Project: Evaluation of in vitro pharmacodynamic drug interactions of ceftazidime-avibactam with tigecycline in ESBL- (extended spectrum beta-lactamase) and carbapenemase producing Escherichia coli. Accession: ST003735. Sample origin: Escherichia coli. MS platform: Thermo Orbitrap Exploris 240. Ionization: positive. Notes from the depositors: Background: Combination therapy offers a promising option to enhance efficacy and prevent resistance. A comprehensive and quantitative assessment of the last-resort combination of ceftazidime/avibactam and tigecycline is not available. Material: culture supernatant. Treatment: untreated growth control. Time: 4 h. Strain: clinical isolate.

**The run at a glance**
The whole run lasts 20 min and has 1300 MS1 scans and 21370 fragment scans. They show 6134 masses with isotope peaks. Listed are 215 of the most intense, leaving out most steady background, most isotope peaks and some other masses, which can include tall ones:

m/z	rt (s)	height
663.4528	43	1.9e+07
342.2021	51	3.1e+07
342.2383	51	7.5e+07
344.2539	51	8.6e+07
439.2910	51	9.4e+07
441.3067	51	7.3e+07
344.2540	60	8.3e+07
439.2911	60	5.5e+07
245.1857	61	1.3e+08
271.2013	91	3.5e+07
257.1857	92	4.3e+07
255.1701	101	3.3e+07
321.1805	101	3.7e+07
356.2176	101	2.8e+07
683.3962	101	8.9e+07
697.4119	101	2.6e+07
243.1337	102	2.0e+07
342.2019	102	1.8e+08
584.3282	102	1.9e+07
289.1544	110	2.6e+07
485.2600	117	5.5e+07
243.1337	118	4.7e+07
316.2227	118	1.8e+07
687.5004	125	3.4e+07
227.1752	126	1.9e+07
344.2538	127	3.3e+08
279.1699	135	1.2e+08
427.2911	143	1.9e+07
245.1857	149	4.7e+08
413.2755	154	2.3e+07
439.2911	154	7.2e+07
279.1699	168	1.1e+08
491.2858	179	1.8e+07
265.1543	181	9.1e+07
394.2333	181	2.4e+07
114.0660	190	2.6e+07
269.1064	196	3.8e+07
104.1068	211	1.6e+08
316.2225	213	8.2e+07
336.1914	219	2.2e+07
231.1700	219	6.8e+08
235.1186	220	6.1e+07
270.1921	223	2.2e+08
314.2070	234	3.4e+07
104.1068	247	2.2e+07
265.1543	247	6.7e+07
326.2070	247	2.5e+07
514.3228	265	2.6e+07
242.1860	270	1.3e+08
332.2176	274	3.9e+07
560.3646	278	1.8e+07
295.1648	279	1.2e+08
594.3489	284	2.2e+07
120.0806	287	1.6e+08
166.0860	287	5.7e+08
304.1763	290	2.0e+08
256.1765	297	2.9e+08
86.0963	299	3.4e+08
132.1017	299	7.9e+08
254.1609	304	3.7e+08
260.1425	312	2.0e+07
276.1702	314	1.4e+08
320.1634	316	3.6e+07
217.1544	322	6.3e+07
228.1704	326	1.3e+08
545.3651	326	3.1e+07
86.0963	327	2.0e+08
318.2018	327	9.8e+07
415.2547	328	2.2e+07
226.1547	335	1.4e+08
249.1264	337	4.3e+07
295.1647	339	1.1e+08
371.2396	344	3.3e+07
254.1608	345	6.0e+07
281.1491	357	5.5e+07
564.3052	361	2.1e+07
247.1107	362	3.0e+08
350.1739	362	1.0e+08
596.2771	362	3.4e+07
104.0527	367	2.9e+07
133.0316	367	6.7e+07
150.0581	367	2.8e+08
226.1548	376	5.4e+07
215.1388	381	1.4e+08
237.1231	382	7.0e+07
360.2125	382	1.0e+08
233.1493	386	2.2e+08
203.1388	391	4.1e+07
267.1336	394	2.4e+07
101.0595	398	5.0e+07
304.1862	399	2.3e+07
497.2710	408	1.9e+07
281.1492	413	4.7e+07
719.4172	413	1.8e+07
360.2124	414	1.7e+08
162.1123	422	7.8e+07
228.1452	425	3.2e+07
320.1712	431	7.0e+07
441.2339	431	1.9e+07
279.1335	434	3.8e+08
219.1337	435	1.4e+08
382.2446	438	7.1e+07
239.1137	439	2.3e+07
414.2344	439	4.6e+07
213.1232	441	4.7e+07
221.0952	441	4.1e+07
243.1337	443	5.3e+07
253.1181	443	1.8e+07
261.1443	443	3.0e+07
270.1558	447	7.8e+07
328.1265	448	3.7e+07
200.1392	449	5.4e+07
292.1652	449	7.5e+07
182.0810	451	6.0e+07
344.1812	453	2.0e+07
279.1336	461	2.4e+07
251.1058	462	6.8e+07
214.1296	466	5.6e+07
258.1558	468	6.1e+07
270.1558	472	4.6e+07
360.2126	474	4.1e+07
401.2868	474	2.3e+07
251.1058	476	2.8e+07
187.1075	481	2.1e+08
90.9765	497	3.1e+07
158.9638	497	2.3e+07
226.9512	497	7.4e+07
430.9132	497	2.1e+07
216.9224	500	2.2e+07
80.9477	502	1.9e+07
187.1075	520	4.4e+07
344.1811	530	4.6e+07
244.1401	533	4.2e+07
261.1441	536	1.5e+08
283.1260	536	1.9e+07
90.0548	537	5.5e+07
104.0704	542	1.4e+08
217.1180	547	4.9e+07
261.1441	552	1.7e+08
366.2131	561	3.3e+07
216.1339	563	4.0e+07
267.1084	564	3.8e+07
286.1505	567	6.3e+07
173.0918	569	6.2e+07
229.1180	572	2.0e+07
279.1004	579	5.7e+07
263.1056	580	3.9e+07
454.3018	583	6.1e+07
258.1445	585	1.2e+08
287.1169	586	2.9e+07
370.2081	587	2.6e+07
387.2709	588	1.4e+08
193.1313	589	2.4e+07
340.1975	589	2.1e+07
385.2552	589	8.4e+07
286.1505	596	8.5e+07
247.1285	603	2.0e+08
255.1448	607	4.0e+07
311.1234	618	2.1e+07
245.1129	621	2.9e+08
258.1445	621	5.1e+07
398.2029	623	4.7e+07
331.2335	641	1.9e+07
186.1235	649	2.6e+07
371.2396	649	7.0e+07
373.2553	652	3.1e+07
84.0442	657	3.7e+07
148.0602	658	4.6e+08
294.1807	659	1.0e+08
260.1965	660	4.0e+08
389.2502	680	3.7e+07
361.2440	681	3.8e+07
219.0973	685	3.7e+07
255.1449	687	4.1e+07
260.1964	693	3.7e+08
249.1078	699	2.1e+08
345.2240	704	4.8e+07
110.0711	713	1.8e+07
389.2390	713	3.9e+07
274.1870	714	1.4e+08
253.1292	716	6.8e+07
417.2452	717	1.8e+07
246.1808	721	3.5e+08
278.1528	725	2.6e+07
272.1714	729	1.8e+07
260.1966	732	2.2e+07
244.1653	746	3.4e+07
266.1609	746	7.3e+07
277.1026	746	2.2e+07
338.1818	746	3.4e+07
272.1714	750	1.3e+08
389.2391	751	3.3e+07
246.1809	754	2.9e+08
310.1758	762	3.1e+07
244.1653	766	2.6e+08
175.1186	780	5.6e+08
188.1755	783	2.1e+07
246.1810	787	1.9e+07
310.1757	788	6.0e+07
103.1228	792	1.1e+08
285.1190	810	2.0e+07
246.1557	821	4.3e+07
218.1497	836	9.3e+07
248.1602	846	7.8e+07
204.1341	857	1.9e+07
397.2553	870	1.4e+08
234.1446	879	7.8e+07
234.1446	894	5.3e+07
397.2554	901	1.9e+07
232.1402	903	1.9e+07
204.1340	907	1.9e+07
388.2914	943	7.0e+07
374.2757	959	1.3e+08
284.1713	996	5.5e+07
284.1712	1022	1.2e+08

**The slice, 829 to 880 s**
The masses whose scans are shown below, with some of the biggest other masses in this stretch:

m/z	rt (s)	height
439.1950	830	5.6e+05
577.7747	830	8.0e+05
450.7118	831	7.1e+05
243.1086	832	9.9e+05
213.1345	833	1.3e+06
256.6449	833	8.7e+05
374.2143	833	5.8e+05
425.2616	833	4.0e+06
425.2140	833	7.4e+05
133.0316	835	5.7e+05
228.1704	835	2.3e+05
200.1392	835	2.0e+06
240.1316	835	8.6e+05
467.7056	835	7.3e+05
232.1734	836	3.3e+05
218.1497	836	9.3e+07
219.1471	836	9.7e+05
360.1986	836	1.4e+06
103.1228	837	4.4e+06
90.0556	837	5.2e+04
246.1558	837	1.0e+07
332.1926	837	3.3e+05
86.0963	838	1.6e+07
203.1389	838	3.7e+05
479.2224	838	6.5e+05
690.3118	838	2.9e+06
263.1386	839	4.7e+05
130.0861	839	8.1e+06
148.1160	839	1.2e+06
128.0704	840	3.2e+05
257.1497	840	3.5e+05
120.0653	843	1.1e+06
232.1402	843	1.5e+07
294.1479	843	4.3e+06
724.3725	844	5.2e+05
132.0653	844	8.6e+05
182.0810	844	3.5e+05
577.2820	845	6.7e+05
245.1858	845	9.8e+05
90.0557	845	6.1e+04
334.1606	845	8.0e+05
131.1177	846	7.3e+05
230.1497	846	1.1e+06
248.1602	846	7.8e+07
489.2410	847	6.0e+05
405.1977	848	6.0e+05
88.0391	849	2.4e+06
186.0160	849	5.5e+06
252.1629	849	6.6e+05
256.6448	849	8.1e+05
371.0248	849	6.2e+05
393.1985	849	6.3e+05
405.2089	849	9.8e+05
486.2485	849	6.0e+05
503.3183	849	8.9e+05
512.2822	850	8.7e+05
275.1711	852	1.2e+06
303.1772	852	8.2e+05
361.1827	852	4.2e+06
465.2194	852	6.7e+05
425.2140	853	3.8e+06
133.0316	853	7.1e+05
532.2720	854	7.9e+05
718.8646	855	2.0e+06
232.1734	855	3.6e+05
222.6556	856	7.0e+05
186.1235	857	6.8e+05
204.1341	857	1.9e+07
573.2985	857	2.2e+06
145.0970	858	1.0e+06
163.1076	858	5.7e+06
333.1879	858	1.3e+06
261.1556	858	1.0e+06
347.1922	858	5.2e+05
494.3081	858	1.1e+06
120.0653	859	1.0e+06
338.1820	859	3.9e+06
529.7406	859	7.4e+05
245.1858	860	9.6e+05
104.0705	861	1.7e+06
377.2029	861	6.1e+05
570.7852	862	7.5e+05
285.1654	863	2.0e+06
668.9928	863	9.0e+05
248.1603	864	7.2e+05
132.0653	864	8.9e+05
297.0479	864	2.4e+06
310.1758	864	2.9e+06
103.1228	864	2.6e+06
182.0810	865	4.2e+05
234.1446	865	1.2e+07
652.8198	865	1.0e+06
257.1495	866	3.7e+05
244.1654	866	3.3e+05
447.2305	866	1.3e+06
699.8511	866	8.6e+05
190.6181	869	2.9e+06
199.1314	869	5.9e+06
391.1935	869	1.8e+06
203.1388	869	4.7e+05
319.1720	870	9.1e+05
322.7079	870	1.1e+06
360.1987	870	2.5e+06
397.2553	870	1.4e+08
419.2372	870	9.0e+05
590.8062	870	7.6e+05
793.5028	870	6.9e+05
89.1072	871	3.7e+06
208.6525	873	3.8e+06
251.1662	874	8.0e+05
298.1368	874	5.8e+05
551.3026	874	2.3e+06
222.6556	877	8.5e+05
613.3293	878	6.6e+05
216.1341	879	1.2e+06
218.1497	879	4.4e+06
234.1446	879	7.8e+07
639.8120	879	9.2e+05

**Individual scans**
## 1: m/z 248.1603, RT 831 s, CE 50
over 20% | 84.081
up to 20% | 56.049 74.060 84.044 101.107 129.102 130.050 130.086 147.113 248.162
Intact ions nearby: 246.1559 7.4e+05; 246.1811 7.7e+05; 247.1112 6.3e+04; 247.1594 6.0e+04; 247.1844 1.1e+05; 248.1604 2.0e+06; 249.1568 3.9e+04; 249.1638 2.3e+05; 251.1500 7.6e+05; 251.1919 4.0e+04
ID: Likely Thr-Lys, CC(O)C(N)C(=O)NC(CCCCN)C(=O)O or a close isomer (C10H21N3O4, [M+H]+). Estimated probability 0.73. Likely class: Carboxylic acids and derivatives.
Peak formulas, by exact mass:
- 248.162: precursor
- 147.113: C6H15N2O2+
- 130.086: C6H12NO2+
- 129.102: C6H13N2O+
- 84.081: C5H10N+
- 74.060: C3H8NO+
- 56.049: C3H6N+

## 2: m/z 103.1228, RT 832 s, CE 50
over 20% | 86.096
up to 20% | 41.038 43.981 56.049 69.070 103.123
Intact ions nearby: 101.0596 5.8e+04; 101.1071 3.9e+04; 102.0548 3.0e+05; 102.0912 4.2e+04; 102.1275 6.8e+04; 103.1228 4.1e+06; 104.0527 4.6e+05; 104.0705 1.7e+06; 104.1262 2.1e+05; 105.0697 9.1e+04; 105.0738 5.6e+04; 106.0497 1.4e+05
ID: Best structure, with high confidence: Cadaverine, NCCCCCN (C5H14N2, [M+H]+). Estimated probability 0.91. Likely class: Organonitrogen compounds.
Peak formulas, by exact mass:
- 103.123: precursor
- 86.096: C5H12N+ loss of NH3
Structure candidates for C5H14N2 [M+H]+, most likely first:
- Cadaverine, NCCCCCN (0.91)
- none of these (0.09)

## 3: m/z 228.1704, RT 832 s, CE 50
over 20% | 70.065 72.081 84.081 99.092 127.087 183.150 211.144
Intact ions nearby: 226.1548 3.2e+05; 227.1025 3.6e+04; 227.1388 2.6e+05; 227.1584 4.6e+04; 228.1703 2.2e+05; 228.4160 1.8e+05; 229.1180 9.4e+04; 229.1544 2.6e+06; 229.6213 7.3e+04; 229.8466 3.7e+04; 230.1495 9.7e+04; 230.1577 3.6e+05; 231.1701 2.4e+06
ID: The ion is C11H22N3O2+. Estimated probability 0.97.
Peak formulas, by exact mass:
- 211.144: C11H19N2O2+ loss of NH3
- 183.150: C10H19N2O+ loss of CH3NO
- 127.087: C6H11N2O+
- 99.092: C5H11N2+
- 84.081: C5H10N+
- 72.081: C4H10N+
- 70.065: C4H8N+

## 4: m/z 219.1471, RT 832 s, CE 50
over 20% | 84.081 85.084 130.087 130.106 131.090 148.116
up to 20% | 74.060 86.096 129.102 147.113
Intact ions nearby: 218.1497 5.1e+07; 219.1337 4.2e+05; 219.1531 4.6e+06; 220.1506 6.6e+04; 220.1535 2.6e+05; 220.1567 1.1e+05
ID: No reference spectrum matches. No formula scored well. By mass alone: 130.087 C6H12NO2+, 129.102 C6H13N2O+, 84.081 C5H10N+, 74.060 C3H8NO+. Often a marker: 84.081 (lysine or pipecolate immonium); isomers are possible. The spectrum may be mixed.

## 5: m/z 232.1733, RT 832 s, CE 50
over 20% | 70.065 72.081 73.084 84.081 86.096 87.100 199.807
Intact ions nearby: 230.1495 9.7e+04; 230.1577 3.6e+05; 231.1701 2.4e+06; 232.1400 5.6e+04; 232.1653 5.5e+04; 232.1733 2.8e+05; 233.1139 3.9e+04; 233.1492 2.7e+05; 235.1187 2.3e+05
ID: Tentatively ValylIsoleucine, CCC(C)C(NC(=O)C(N)C(C)C)C(=O)O or a related isomer (C11H22N2O3, [M+H]+). Estimated probability 0.51. Likely class: Carboxylic acids and derivatives. The selected precursor is its M+1 isotope peak.

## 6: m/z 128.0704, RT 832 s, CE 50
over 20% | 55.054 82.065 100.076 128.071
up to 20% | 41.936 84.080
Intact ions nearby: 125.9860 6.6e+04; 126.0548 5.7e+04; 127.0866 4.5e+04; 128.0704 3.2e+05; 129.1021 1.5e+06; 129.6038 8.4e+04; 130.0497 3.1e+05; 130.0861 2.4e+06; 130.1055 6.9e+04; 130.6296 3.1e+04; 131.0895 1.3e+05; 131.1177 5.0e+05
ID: The ion is C6H10NO2+. Estimated probability 1.00.
Peak formulas, by exact mass:
- 128.071: precursor
- 100.076: C5H10NO+ loss of CO
- 84.080: C5H10N+ loss of CO2
- 82.065: C5H8N+ loss of CH2O2
- 55.054: C4H7+ loss of C2H3NO2
Structure candidates, most likely first:
- O=C(O)C1=NCCCC1 as [M+H]+ (0.31)
- Isoguvacine, O=C(O)C1=CCNCC1 as [M+H]+ (0.07)
- O=C(O)C1CCC(O)CN1 as [M+H-H2O]+ (0.04)
- 4-Methylene-proline, C=C1CNC(C(=O)O)C1 as [M+H]+ (0.04)
- none of these (0.54)

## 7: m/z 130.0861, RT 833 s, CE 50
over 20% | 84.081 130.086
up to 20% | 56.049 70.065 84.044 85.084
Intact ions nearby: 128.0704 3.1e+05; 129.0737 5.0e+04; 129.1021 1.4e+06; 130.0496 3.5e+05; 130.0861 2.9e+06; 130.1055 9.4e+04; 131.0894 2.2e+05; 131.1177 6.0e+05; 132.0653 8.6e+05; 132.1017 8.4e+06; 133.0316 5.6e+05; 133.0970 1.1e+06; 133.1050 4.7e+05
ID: The ion is C6H12NO2+. Estimated probability 1.00. Likely class: Carboxylic acids and derivatives.
Peak formulas, by exact mass:
- 130.086: precursor
- 84.081: C5H10N+ loss of CH2O2
- 84.044: C4H6NO+ loss of C2H6O
- 70.065: C4H8N+ loss of C2H4O2

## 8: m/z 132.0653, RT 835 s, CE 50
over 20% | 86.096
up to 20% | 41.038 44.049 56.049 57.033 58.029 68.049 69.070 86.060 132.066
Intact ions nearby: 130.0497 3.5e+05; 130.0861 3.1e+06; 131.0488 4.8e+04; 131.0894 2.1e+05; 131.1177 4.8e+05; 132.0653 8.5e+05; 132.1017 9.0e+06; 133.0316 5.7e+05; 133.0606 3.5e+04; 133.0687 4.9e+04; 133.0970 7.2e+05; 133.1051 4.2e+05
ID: The ion is C5H10NO3+. Some main peaks are unassigned, so the spectrum may be mixed. The spectrum may be mixed.

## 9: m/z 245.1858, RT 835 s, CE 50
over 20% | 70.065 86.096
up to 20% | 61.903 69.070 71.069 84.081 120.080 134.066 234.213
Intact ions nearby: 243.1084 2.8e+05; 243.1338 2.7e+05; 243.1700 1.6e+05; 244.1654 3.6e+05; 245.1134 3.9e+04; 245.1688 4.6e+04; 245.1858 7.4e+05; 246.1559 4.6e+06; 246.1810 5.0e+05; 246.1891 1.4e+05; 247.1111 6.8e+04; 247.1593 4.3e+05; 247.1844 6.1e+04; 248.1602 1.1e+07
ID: Tentatively H-Leu-Ile-OH, CCC(C)C(NC(=O)C(N)CC(C)C)C(=O)O or a related isomer (C12H24N2O3, [M+H]+). Estimated probability 0.57. Likely class: Carboxylic acids and derivatives.
Peak formulas, by exact mass:
- 120.080: C8H10N+
- 86.096: C5H12N+
- 84.081: C5H10N+
- 70.065: C4H8N+
- 69.070: C5H9+

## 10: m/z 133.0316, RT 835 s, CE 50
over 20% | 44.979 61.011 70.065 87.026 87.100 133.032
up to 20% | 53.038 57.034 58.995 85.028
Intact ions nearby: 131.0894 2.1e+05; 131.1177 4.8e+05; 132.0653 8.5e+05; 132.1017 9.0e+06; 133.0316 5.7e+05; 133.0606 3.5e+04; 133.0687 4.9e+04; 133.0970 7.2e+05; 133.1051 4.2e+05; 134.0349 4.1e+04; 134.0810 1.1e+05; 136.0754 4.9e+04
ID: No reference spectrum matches. No formula scored well. Neutral losses: CH2O2 to 87.026. By mass alone: 85.028 C4H5O2+, 57.034 C3H5O+, 53.038 C4H5+. The spectrum may be mixed.

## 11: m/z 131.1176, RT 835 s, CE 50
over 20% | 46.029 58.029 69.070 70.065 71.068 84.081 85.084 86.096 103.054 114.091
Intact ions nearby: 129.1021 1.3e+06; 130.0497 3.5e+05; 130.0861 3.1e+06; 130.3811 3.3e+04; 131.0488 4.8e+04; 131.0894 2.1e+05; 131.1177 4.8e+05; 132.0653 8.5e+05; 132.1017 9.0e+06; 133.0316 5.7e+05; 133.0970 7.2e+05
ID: The ion is C6H15N2O+. Estimated probability 1.00. Likely class: Carboxylic acids and derivatives.
Peak formulas, by exact mass:
- 114.091: C6H12NO+ loss of NH3
- 86.096: C5H12N+ loss of CH3NO
- 84.081: C5H10N+ loss of CH5NO
- 70.065: C4H8N+ loss of C2H7NO
- 69.070: C5H9+ loss of CH6N2O
- 58.029: C2H4NO+ loss of C4H11N
- 46.029: CH4NO+ loss of C5H11N

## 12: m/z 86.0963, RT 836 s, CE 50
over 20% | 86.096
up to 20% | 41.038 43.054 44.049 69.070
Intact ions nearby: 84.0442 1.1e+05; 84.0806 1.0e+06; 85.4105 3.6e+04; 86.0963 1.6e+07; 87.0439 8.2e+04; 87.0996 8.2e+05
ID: Ion C5H12N+, likely [M+H]+ of C5H11N; structure open. Estimated probability 0.74.
Peak formulas, by exact mass:
- 86.096: precursor
- 69.070: C5H9+ loss of NH3
- 44.049: C2H6N+ loss of C3H6
- 43.054: C3H7+ loss of C2H5N
- 41.038: C3H5+ loss of C2H7N
Structure candidates for C5H11N [M+H]+, most likely first:
- pentan-2-imine, CCCC(C)=N (0.14)
- 2-methylbutan-1-imine, CCC(C)C=N (0.03)
- none of these (0.83)

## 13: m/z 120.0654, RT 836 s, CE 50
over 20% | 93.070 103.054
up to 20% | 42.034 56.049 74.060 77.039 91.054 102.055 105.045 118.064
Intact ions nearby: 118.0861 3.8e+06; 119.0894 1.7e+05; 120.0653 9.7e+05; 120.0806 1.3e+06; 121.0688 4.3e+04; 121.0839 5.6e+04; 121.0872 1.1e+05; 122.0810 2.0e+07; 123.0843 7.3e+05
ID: The ion is C4H10NO3+. The spectrum may be mixed.

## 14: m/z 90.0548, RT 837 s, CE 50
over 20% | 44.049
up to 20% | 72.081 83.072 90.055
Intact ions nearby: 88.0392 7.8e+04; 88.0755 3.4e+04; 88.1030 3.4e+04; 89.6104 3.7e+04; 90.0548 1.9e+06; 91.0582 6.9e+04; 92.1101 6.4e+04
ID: Ion C3H8NO2+, likely [M+H]+ of C3H7NO2; structure open. Estimated probability 0.76.
Peak formulas, by exact mass:
- 90.055: precursor
- 44.049: C2H6N+ loss of CH2O2
Structure candidates for C3H7NO2 [M+H]+, most likely first:
- Alanine, CC(N)C(=O)O (0.34)
- Sarcosine, CNCC(=O)O (0.04)
- beta-Alanine, NCCC(=O)O (0.04)
- none of these (0.58)

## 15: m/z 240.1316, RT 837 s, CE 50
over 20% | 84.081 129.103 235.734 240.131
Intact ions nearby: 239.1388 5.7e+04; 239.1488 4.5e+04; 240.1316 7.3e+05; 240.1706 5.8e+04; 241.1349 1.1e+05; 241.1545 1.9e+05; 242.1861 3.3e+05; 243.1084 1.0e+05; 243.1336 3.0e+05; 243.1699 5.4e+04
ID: The ion is C9H19N3NaO3+. This ion alone may not settle the call.

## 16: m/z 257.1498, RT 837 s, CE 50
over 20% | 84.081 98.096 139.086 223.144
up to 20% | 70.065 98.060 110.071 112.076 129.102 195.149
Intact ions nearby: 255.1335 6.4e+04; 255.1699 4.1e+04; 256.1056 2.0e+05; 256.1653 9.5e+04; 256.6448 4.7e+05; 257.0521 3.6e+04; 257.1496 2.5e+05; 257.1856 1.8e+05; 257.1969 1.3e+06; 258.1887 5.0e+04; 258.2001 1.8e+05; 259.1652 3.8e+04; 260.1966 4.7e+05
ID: The ion is C12H21N2O4+. Estimated probability 0.95. Likely class: Carboxylic acids and derivatives. This scan alone may not settle the call. The spectrum may be mixed.
Peak formulas, by exact mass:
- 195.149: C11H19N2O+ loss of CH2O3
- 139.086: C7H11N2O+
- 129.102: C6H13N2O+
- 112.076: C6H10NO+
- 98.096: C6H12N+
- 98.060: C5H8NO+
- 84.081: C5H10N+
- 70.065: C4H8N+
Structure candidates for C12H20N2O4 [M+H]+, most likely first:
- CCC(C)C(NC(=O)CN1CCCC1=O)C(=O)O (0.09)
- CC(C)CC(NC(=O)C1CCCN1C=O)C(=O)O (in silico) (0.05)
- CCC(C)C(NC(=O)C1CCCN1C=O)C(=O)O (in silico) (0.05)
- CC(C)CC(NC(=O)CN1CCCC1=O)C(=O)O (0.03)
- none of these (0.78)

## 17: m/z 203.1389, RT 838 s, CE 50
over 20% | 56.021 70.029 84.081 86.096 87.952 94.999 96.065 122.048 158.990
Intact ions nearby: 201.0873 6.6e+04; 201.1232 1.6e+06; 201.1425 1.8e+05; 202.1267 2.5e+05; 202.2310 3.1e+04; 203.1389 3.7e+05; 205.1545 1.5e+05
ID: The ion is C9H19N2O3+. This scan alone may not settle the call.

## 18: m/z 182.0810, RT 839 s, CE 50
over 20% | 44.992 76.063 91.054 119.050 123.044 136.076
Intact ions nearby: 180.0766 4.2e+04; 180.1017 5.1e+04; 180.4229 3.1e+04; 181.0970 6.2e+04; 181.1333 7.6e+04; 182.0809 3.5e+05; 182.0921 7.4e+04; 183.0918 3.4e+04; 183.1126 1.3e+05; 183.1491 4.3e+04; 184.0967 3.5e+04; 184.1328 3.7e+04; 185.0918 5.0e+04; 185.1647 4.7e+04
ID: Likely Tyrosine, NC(Cc1ccc(O)cc1)C(=O)O (C9H11NO3, [M+H]+). Estimated probability 0.90. Likely class: Carboxylic acids and derivatives.
Peak formulas, by exact mass:
- 136.076: C8H10NO+ tyrosine immonium
- 123.044: C7H7O2+ loss of C2H5NO
- 119.050: C8H7O+ loss of CH5NO2
- 91.054: C7H7+ benzyl/tropylium
Structure candidates for C9H11NO3 [M+H]+, most likely first:
- Tyrosine, NC(Cc1ccc(O)cc1)C(=O)O (0.90)
- none of these (0.10)

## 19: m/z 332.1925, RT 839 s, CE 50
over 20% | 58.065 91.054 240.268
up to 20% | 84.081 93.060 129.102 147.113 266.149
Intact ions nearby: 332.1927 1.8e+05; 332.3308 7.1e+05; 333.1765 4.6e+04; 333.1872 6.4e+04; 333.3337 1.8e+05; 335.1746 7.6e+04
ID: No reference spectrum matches. No formula scored well. By mass alone: 91.054 C7H7+, 84.081 C5H10N+, 58.065 C3H8N+. Often a marker: 91.054 (benzyl or tropylium); isomers are possible. The spectrum may be mixed.

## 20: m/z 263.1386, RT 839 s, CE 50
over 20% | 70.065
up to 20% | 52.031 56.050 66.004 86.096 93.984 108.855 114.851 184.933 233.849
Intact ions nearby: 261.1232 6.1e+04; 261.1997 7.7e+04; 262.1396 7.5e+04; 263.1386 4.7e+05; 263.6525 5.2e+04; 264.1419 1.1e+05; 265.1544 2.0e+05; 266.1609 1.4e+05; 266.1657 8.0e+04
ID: Ion formula probably C14H19N2O3+. Estimated probability 0.80.
Peak formulas, by exact mass:
- 86.096: C5H12N+
- 70.065: C4H8N+
- 56.050: C3H6N+

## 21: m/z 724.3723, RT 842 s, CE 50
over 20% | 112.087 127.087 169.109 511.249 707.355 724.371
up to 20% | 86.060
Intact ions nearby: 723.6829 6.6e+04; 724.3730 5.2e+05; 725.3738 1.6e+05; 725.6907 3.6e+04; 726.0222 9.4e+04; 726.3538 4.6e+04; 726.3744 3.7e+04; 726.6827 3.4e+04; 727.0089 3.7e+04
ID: Formula only (level 4): C36H47F2N9O5, [M+H]+.
Peak formulas, by exact mass:
- 724.371: precursor
- 127.087: C6H11N2O+
- 112.087: C5H10N3+
- 86.060: C4H8NO+

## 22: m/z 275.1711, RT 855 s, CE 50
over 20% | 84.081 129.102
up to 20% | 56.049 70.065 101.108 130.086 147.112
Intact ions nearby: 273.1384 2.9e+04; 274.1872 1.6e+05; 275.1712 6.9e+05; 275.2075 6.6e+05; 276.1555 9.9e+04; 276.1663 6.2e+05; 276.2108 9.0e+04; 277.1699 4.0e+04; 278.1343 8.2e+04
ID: The ion is C11H23N4O4+. Estimated probability 1.00. Likely class: Carboxylic acids and derivatives.
Peak formulas, by exact mass:
- 129.102: C6H13N2O+
- 84.081: C5H10N+

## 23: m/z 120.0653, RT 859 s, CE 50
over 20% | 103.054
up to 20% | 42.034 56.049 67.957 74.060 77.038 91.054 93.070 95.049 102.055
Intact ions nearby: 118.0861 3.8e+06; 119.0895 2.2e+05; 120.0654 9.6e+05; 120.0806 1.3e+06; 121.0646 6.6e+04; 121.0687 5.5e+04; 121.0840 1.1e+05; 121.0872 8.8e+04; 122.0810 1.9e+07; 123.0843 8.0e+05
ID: The ion is C4H10NO3+. The spectrum may be mixed.

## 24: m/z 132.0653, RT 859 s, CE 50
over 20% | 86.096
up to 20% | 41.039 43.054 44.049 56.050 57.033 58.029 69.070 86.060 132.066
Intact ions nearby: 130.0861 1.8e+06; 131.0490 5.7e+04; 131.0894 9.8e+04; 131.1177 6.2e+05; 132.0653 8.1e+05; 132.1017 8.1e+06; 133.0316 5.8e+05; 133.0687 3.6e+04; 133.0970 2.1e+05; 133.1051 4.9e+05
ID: The ion is C5H10NO3+. Some main peaks are unassigned, so the spectrum may be mixed. The spectrum may be mixed.

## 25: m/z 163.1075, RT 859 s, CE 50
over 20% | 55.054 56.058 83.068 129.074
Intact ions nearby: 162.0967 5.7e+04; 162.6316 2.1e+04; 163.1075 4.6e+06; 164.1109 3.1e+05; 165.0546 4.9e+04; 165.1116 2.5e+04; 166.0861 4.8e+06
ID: The ion is C6H15N2O3+. This scan alone may not settle the call. Some main peaks are unassigned, so the spectrum may be mixed.

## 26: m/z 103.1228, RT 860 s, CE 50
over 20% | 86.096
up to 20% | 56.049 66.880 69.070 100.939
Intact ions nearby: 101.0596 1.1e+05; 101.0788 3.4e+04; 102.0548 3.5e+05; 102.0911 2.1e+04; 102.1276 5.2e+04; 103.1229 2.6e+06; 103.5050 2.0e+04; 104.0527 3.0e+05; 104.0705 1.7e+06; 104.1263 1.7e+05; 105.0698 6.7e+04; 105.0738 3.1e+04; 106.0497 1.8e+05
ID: Likely Cadaverine, NCCCCCN (C5H14N2, [M+H]+). Estimated probability 0.86. Likely class: Organonitrogen compounds.
Peak formulas, by exact mass:
- 86.096: C5H12N+ loss of NH3
Structure candidates for C5H14N2 [M+H]+, most likely first:
- Cadaverine, NCCCCCN (0.86)
- none of these (0.14)

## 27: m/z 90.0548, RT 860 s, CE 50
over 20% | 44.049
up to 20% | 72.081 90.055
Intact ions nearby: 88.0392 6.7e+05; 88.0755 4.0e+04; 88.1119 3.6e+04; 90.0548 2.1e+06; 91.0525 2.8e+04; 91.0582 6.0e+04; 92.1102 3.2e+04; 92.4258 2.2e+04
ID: Tentatively Alanine, CC(N)C(=O)O (C3H7NO2, [M+H]+). Estimated probability 0.51. Likely class: Carboxylic acids and derivatives.
Peak formulas, by exact mass:
- 90.055: precursor
- 44.049: C2H6N+ loss of CH2O2
Structure candidates for C3H7NO2 [M+H]+, most likely first:
- Alanine, CC(N)C(=O)O (0.51)
- Sarcosine, CNCC(=O)O (0.13)
- none of these (0.36)

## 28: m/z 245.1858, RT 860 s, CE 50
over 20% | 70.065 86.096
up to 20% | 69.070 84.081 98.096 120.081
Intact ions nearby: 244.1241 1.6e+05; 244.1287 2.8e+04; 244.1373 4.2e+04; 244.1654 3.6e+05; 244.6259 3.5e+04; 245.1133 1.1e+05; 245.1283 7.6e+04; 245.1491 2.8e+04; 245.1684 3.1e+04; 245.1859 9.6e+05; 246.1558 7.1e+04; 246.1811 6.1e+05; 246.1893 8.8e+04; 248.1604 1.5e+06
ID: Tentatively H-Leu-Ile-OH, CCC(C)C(NC(=O)C(N)CC(C)C)C(=O)O or a related isomer (C12H24N2O3, [M+H]+). Estimated probability 0.57. Likely class: Carboxylic acids and derivatives.
Peak formulas, by exact mass:
- 120.081: C8H10N+
- 86.096: C5H12N+
- 84.081: C5H10N+
- 70.065: C4H8N+
- 69.070: C5H9+

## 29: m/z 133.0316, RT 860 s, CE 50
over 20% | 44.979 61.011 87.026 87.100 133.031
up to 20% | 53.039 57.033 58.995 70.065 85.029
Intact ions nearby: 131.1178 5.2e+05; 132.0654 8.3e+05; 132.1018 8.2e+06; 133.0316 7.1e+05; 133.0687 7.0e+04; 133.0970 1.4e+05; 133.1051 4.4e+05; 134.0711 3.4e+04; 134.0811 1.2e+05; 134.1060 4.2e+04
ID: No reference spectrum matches. No formula scored well. Neutral losses: CH2O2 to 87.026. By mass alone: 85.029 C4H5O2+, 57.033 C3H5O+, 53.039 C4H5+.

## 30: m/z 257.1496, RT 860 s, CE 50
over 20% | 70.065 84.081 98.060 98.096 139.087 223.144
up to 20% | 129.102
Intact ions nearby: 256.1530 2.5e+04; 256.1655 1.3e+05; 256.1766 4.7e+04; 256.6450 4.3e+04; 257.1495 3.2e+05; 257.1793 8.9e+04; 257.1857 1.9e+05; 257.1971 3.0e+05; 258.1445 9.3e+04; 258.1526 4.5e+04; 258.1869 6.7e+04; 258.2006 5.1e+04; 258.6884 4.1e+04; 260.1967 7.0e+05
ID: Ion C12H21N2O4+, likely [M+H]+ of C12H20N2O4; structure open. Estimated probability 0.71. Likely class: Carboxylic acids and derivatives. This scan alone may not settle the call. The spectrum may be mixed.
Peak formulas, by exact mass:
- 139.087: C7H11N2O+
- 129.102: C6H13N2O+
- 98.096: C6H12N+
- 98.060: C5H8NO+
- 84.081: C5H10N+
- 70.065: C4H8N+
Structure candidates for C12H20N2O4 [M+H]+, most likely first:
- CCC(C)C(NC(=O)CN1CCCC1=O)C(=O)O (0.09)
- CC(C)CC(NC(=O)C1CCCN1C=O)C(=O)O (in silico) (0.05)
- CCC(C)C(NC(=O)C1CCCN1C=O)C(=O)O (in silico) (0.05)
- CC(C)CC(NC(=O)CN1CCCC1=O)C(=O)O (0.03)
- none of these (0.78)

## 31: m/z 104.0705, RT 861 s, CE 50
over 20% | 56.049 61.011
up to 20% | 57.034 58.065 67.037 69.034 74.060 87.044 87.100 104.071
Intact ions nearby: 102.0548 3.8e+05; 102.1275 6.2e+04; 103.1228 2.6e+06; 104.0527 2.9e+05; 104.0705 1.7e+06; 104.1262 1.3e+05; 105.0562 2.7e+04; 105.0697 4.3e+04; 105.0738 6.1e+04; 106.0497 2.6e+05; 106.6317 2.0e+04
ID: Ion C4H10NO2+, likely [M+H]+ of C4H9NO2; structure open. Estimated probability 0.86.
Peak formulas, by exact mass:
- 104.071: precursor
- 87.044: C4H7O2+ loss of NH3
- 74.060: C3H8NO+ loss of CH2O
- 58.065: C3H8N+ loss of CH2O2
- 57.034: C3H5O+ loss of CH5NO
- 56.049: C3H6N+ loss of CH4O2
Structure candidates for C4H9NO2 [M+H]+, most likely first:
- (3-aminooxetan-3-yl)methanol, NC1(CO)COC1 (0.11)
- none of these (0.89)

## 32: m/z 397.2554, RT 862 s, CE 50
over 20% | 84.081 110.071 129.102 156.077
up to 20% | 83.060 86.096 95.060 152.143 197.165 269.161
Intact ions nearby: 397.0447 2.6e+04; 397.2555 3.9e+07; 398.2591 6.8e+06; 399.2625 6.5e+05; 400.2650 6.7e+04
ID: Tentatively CC(C)CC(NC(=O)C(Cc1cnc[nH]1)NC(=O)C(N)CCCCN)C(=O)O or a related isomer (C18H32N6O4, [M+H]+). Estimated probability 0.53. Likely class: Polypeptides.
Peak formulas, by exact mass:
- 269.161: C12H21N4O3+
- 197.165: C11H21N2O+
- 156.077: C6H10N3O2+
- 129.102: C6H13N2O+
- 110.071: C5H8N3+
- 95.060: C5H7N2+
- 86.096: C5H12N+
- 84.081: C5H10N+

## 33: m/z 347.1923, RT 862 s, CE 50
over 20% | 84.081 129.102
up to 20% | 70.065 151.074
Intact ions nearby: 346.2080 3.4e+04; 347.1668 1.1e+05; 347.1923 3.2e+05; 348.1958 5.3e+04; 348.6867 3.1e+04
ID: Ion C14H27N4O6+, likely [M+H]+ of C14H26N4O6; structure open. Estimated probability 0.99.
Peak formulas, by exact mass:
- 129.102: C6H13N2O+
- 84.081: C5H10N+
- 70.065: C4H8N+
Structure candidates for C14H26N4O6 [M+H]+, most likely first:
- Lys-Glu-Ala, CC(NC(=O)C(CCC(=O)O)NC(=O)C(N)CCCCN)C(=O)O (0.27)
- Glu-Lys-Ala, CC(NC(=O)C(CCCCN)NC(=O)C(N)CCC(=O)O)C(=O)O (0.06)
- none of these (0.67)

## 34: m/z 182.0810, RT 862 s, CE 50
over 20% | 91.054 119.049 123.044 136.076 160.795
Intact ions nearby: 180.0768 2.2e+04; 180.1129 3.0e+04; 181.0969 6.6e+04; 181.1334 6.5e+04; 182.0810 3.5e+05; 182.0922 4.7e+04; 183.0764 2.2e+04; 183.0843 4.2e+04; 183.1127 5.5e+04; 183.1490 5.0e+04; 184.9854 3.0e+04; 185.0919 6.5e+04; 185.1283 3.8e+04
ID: Tentatively Tyrosine, NC(Cc1ccc(O)cc1)C(=O)O or a related isomer (C9H11NO3, [M+H]+). Estimated probability 0.53.
Peak formulas, by exact mass:
- 136.076: C8H10NO+ loss of CH2O2
- 123.044: C7H7O2+ loss of C2H5NO
- 119.049: C8H7O+ loss of CH5NO2
- 91.054: C7H7+ loss of C2H5NO3
Structure candidates for C9H11NO3 [M+H]+, most likely first:
- Tyrosine, NC(Cc1ccc(O)cc1)C(=O)O (0.42)
- 3-Hydroxyphenylalanine, NC(Cc1cccc(O)c1)C(=O)O (0.06)
- none of these (0.52)

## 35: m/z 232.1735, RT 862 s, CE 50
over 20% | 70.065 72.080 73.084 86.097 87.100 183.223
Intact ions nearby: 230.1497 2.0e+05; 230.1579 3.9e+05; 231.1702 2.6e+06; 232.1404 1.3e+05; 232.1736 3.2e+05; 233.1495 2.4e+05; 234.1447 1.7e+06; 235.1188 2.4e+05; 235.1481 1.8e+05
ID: Tentatively ValylIsoleucine, CCC(C)C(NC(=O)C(N)C(C)C)C(=O)O or a related isomer (C11H22N2O3, [M+H]+). Estimated probability 0.51. Likely class: Carboxylic acids and derivatives. The selected precursor is its M+1 isotope peak.

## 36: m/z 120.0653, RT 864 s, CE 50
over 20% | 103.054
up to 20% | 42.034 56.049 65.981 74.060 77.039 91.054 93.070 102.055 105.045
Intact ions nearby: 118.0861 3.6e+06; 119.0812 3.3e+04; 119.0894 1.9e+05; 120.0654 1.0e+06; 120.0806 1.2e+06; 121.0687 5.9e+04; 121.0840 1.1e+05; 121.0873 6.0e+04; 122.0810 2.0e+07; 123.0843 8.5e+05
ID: The ion is C4H10NO3+. The spectrum may be mixed.

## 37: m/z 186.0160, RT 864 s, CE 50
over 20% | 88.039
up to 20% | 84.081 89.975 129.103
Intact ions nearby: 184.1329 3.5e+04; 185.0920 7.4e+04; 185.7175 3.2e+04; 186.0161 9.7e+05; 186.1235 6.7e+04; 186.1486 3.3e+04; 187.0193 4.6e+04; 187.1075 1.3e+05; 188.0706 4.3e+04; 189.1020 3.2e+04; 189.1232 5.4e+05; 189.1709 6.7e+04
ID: Likely O-phosphoserine, NC(COP(=O)(O)O)C(=O)O (C3H8NO6P, [M+H]+). Estimated probability 0.83.
Peak formulas, by exact mass:
- 88.039: C3H6NO2+ loss of H3PO4
Structure candidates for C3H8NO6P [M+H]+, most likely first:
- O-phosphoserine, NC(COP(=O)(O)O)C(=O)O (0.83)
- none of these (0.17)

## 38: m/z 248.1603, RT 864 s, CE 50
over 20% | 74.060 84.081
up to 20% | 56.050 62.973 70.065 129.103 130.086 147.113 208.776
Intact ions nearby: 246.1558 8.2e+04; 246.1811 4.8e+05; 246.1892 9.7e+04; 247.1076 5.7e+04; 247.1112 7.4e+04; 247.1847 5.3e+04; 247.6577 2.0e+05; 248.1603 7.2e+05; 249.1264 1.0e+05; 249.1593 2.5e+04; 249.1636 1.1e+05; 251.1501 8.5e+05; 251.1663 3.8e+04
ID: Likely Thr-Lys, CC(O)C(N)C(=O)NC(CCCCN)C(=O)O or a close isomer (C10H21N3O4, [M+H]+). Estimated probability 0.73. Likely class: Carboxylic acids and derivatives.
Peak formulas, by exact mass:
- 147.113: C6H15N2O2+
- 130.086: C6H12NO2+
- 129.103: C6H13N2O+
- 84.081: C5H10N+
- 74.060: C3H8NO+
- 70.065: C4H8N+
- 56.050: C3H6N+

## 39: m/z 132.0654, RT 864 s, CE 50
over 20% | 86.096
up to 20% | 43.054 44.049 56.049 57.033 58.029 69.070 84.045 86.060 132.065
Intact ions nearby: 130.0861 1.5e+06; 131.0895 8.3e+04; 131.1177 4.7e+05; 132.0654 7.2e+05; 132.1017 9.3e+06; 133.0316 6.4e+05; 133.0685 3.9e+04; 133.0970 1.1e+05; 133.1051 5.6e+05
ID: The ion is C5H10NO3+. Some main peaks are unassigned, so the spectrum may be mixed. The spectrum may be mixed.

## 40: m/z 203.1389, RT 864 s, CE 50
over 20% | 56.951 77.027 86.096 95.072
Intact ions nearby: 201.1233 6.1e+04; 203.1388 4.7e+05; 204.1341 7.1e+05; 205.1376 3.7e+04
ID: Ion formula probably C9H19N2O3+. Estimated probability 0.58. Likely class: Carboxylic acids and derivatives.
Peak formulas, by exact mass:
- 86.096: C5H12N+
- 77.027: C5H3N+•
Structure candidates for C9H18N2O3 [M+H]+, most likely first:
- Leu-ala, CC(C)CC(N)C(=O)NC(C)C(=O)O (0.42)
- none of these (0.58)

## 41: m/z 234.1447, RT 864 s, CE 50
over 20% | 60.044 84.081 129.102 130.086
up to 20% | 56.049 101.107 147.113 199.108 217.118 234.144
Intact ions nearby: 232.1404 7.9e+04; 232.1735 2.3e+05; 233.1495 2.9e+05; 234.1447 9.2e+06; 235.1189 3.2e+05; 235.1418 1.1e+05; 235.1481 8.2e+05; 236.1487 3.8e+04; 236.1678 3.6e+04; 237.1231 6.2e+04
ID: Likely Seryl-lysine, NCCCCC(NC(=O)C(N)CO)C(=O)O or a close isomer (C9H19N3O4, [M+H]+). Estimated probability 0.78. Likely class: Carboxylic acids and derivatives.
Peak formulas, by exact mass:
- 234.144: precursor
- 147.113: C6H15N2O2+ loss of C3H5NO2
- 130.086: C6H12NO2+
- 129.102: C6H13N2O+
- 84.081: C5H10N+
- 60.044: C2H6NO+

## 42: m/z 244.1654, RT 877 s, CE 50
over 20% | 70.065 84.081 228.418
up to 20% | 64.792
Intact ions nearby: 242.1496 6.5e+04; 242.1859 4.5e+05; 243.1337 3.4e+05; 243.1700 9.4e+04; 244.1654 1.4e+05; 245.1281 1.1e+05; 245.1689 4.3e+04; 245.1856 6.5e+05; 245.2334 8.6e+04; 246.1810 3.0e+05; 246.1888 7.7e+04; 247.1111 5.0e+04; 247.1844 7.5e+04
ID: Ion formula probably C11H22N3O3+. Estimated probability 0.57. Likely class: Carboxylic acids and derivatives.
Peak formulas, by exact mass:
- 84.081: C5H10N+
- 70.065: C4H8N+

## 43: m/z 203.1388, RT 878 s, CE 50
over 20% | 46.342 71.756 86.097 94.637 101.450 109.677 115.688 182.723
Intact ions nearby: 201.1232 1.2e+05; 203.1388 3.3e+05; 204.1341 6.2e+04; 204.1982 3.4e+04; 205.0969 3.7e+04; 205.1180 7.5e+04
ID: The ion is C9H19N2O3+. This scan alone may not settle the call. Some main peaks are unassigned, so the spectrum may be mixed.

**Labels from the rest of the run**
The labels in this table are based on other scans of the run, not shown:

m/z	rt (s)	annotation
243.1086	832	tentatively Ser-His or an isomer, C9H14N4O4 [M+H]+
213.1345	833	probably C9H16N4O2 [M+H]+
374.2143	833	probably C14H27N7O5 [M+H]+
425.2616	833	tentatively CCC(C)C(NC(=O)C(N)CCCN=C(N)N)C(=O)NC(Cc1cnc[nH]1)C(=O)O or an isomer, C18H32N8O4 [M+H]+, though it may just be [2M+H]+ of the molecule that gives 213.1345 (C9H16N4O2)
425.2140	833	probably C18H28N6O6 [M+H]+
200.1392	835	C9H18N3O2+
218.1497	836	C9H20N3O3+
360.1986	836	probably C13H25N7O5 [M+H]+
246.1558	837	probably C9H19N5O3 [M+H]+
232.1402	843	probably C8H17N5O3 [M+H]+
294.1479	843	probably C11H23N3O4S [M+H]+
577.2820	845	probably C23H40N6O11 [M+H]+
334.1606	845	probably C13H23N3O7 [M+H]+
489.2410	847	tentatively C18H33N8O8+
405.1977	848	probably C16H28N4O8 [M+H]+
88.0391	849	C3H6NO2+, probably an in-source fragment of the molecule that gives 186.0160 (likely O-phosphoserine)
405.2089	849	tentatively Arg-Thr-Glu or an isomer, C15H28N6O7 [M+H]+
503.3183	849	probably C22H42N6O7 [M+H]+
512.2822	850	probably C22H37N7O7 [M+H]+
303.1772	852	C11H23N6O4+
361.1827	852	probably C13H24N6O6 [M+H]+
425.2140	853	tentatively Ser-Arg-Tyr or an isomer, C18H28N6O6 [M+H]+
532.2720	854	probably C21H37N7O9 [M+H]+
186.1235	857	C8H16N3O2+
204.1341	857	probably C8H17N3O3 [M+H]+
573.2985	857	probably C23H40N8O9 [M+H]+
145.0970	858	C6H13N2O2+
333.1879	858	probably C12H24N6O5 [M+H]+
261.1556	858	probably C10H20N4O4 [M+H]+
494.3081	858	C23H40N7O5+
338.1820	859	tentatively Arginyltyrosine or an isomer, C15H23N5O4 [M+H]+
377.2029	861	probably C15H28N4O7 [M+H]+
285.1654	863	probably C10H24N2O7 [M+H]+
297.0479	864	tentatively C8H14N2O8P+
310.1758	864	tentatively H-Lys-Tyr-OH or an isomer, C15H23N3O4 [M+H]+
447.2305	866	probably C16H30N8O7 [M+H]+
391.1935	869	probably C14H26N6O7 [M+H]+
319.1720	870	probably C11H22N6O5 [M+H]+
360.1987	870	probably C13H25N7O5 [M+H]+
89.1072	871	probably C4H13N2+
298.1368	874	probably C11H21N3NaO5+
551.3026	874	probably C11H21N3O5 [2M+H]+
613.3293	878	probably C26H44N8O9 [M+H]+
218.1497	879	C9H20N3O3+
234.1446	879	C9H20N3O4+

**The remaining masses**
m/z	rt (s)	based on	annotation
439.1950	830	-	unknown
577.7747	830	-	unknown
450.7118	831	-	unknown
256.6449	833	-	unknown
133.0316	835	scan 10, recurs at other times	unknown (perhaps background, or a peak's tail)
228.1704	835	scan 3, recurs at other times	C11H22N3O2+ (perhaps background, or a peak's tail)
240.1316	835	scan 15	probably C9H19N3NaO3+
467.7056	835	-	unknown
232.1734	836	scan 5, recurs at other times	perhaps an isotope peak of C11H23N2O3+ (perhaps background, or a peak's tail)
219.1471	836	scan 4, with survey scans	probably an isotope peak of 218.1497
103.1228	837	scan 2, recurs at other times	Cadaverine, C5H14N2 [M+H]+ (perhaps background, or a peak's tail)
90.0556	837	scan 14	probably C3H7NO2 [M+H]+
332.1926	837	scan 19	unknown
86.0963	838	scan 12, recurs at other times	probably C5H11N [M+H]+ (perhaps background, or a peak's tail)
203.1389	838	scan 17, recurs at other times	probably C9H19N2O3+ (perhaps background, or a peak's tail)
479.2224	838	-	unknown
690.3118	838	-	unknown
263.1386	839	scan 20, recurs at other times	tentatively C14H19N2O3+ (perhaps background, or a peak's tail)
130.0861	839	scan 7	C6H12NO2+
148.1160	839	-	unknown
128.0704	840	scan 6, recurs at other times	C6H10NO2+ (perhaps background, or a peak's tail)
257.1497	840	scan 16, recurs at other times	probably C12H21N2O4+ (the spectrum may be mixed) (perhaps background, or a peak's tail)
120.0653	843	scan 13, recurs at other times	probably C4H10NO3+ (the spectrum may be mixed) (perhaps background, or a peak's tail)
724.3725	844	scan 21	probably C36H47F2N9O5 [M+H]+
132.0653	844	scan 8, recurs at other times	probably C5H10NO3+ (the spectrum may be mixed) (perhaps background, or a peak's tail)
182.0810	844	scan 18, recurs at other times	likely Tyrosine, C9H11NO3 [M+H]+ (perhaps background, or a peak's tail)
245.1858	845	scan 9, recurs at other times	tentatively H-Leu-Ile-OH or an isomer, C12H24N2O3 [M+H]+ (perhaps background, or a peak's tail)
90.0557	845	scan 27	tentatively Alanine, C3H7NO2 [M+H]+
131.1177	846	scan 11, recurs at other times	C6H15N2O+ (perhaps background, or a peak's tail)
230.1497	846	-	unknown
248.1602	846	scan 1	likely Thr-Lys or an isomer, C10H21N3O4 [M+H]+
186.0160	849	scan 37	likely O-phosphoserine, C3H8NO6P [M+H]+
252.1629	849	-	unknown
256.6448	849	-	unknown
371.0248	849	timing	probably [2M+H]+ of the molecule that gives 186.0160 (likely O-phosphoserine)
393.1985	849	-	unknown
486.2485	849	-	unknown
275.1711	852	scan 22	C11H23N4O4+
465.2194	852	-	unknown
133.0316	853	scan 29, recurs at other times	unknown (perhaps background, or a peak's tail)
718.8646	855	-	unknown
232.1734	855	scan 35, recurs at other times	perhaps an isotope peak of C11H23N2O3+ (perhaps background, or a peak's tail)
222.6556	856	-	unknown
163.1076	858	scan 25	probably C6H15N2O3+ (the spectrum may be mixed)
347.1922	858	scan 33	probably C14H26N4O6 [M+H]+
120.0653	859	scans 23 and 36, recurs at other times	probably C4H10NO3+ (the spectrum may be mixed) (perhaps background, or a peak's tail)
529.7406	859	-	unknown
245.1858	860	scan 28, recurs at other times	tentatively H-Leu-Ile-OH or an isomer, C12H24N2O3 [M+H]+ (perhaps background, or a peak's tail)
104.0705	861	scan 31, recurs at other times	probably C4H9NO2 [M+H]+ (perhaps background, or a peak's tail)
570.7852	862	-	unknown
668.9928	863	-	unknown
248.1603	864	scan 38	likely Thr-Lys or an isomer, C10H21N3O4 [M+H]+
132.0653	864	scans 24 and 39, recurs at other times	probably C5H10NO3+ (the spectrum may be mixed) (perhaps background, or a peak's tail)
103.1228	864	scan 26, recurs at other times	likely Cadaverine, C5H14N2 [M+H]+ (perhaps background, or a peak's tail)
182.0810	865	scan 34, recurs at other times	tentatively Tyrosine or an isomer, C9H11NO3 [M+H]+ (perhaps background, or a peak's tail)
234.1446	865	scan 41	likely Seryl-lysine or an isomer, C9H19N3O4 [M+H]+
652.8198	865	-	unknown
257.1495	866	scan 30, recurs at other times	probably C12H20N2O4 [M+H]+ (the spectrum may be mixed) (perhaps background, or a peak's tail)
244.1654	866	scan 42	tentatively C11H22N3O3+
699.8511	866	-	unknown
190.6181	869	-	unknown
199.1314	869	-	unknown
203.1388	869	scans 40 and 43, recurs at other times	tentatively C9H19N2O3+ (perhaps background, or a peak's tail)
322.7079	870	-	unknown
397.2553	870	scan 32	tentatively CC(C)CC(NC(=O)C(Cc1cnc[nH]1)NC(=O)C(N)CCCCN)C(=O)O or an isomer, C18H32N6O4 [M+H]+
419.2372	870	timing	probably [M+Na]+ of the molecule that gives 397.2553 (C18H32N6O4)
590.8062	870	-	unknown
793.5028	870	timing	probably [2M+H]+ of the molecule that gives 397.2553 (C18H32N6O4)
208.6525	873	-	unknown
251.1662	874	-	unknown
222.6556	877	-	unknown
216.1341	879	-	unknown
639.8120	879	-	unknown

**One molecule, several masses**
- At 849 s, 3 masses probably come from one molecule, likely O-phosphoserine (C3H8NO6P): 186.0160 [M+H]+, 371.0248 [2M+H]+ and 88.0391 fragment.
- At 870 s, 3 masses probably come from one molecule, tentatively CC(C)CC(NC(=O)C(Cc1cnc[nH]1)NC(=O)C(N)CCCCN)C(=O)O or an isomer (C18H32N6O4): 397.2553 [M+H]+, 419.2372 [M+Na]+ and 793.5028 [2M+H]+.